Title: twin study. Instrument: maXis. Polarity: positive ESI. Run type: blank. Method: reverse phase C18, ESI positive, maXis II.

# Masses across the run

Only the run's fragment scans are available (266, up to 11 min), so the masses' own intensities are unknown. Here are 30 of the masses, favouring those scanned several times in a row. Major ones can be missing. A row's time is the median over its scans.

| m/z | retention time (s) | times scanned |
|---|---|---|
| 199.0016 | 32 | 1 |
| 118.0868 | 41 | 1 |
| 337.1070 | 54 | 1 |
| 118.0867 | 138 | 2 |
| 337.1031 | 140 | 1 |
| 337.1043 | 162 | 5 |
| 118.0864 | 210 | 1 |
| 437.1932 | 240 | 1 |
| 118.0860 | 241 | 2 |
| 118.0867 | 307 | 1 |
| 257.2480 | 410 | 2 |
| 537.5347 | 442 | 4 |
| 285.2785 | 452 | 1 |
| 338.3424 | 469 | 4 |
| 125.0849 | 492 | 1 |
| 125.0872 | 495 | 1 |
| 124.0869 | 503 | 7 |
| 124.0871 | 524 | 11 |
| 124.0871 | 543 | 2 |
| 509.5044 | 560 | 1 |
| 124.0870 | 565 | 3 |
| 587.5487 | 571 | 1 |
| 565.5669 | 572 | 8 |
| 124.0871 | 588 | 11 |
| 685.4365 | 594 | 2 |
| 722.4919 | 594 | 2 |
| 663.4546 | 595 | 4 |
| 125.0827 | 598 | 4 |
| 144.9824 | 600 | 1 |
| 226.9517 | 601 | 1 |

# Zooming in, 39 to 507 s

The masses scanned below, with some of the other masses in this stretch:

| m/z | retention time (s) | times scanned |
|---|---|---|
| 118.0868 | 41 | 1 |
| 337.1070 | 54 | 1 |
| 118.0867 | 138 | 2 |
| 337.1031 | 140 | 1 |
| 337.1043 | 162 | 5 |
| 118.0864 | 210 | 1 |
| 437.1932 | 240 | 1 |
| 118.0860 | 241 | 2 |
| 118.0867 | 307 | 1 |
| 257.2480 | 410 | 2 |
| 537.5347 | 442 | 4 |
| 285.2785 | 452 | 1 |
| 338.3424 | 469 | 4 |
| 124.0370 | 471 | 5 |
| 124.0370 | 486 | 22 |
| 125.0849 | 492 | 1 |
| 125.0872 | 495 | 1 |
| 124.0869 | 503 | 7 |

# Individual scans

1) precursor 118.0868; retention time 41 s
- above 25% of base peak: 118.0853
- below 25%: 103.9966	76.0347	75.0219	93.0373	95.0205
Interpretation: Tentative composition C5H12NO2+. Another ion of the same compound would help confirm this.

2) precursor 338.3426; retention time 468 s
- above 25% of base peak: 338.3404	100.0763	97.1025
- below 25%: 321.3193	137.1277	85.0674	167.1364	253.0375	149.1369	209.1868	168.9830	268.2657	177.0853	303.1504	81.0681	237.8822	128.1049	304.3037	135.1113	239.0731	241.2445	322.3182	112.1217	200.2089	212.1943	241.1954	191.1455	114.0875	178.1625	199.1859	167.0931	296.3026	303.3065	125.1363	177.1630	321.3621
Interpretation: The ion is C22H44NO+. A better scan would help confirm this. Some main peaks are unassigned, so the spectrum may be mixed.

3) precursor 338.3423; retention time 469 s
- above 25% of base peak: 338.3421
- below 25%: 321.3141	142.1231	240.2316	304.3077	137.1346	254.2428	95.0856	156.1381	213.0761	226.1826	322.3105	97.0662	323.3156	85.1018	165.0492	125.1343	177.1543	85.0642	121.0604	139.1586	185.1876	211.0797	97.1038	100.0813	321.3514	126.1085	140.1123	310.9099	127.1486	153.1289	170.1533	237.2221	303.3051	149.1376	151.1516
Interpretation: Tentative composition C22H44NO+.

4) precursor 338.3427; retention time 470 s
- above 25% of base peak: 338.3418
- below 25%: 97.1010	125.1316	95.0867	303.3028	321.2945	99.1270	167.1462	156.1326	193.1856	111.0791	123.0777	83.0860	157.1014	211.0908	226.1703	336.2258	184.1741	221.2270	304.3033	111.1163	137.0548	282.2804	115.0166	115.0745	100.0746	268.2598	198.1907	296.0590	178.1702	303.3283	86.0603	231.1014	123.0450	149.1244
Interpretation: The ion is C22H44NO+. A better scan would help confirm this.

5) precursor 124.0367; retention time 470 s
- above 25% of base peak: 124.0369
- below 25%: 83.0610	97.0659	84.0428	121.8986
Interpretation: Tentative composition C4H7NNaO2+. A better scan would help confirm this.

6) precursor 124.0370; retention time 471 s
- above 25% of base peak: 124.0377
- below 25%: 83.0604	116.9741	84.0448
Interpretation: Tentative composition C4H7NNaO2+. A better scan would help confirm this.

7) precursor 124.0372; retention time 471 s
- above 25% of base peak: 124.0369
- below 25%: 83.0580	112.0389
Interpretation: Tentative composition C4H7NNaO2+. A better scan would help confirm this.

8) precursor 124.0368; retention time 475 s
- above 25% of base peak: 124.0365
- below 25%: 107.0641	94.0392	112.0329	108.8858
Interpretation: Tentative composition C4H7NNaO2+. A better scan would help confirm this.

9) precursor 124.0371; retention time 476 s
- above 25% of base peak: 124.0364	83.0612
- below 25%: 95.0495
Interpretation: Tentative composition C4H7NNaO2+. A better scan would help confirm this.

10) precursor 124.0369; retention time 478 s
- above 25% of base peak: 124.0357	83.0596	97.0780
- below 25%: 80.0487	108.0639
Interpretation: Tentative composition C4H7NNaO2+. A better scan would help confirm this.

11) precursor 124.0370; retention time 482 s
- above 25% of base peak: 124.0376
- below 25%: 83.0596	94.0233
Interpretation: Tentative composition C4H7NNaO2+. A better scan would help confirm this.

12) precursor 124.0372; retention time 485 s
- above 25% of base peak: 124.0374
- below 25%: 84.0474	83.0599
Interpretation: Tentative composition C4H7NNaO2+. A better scan would help confirm this.

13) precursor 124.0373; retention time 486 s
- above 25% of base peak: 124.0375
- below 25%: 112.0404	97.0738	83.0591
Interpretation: Tentative composition C4H7NNaO2+. A better scan would help confirm this.

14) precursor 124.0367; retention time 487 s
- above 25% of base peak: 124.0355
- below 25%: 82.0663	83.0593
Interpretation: Tentative composition C4H7NNaO2+. A better scan would help confirm this.

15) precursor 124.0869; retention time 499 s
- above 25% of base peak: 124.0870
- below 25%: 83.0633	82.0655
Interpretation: The ion is C6H10N3+. A better scan would help confirm this.

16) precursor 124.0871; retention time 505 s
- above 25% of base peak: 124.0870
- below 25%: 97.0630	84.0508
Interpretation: Likely formula C6H9N3 ([M+H]+, ion C6H10N3+). A better scan would help confirm this.
Structure candidates for C6H9N3 [M+H]+, most likely first: 31% 3,3'-Iminobispropanenitrile, N#CCCNCCC#N | 10% 2,5-dimethylpyrimidin-4-amine, Cc1ncc(C)c(N)n1 | 8% 1,2-dimethylpyrimidin-4-imine, Cc1nc(=N)ccn1C | 51% none of these

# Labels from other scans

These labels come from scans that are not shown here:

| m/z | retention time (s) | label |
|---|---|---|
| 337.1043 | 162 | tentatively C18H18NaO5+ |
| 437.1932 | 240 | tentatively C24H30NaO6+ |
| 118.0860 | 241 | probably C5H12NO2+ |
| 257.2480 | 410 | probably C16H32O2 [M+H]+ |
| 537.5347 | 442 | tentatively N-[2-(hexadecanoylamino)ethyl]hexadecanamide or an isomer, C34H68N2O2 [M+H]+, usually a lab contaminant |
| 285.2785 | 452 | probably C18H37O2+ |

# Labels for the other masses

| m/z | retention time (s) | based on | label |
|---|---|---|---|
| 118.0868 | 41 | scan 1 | tentatively C5H12NO2+ |
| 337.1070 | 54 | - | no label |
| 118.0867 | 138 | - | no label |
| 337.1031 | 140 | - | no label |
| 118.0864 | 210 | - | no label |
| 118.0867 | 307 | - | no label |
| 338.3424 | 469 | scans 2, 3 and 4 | probably C22H44NO+ (the spectrum may be mixed) |
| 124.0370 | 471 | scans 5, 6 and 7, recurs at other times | tentatively C4H7NNaO2+ (perhaps background, or a peak's tail) |
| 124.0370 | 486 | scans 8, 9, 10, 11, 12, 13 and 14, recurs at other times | tentatively C4H7NNaO2+ (perhaps background, or a peak's tail) |
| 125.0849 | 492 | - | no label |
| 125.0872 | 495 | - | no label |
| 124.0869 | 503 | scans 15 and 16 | probably C6H9N3 [M+H]+ |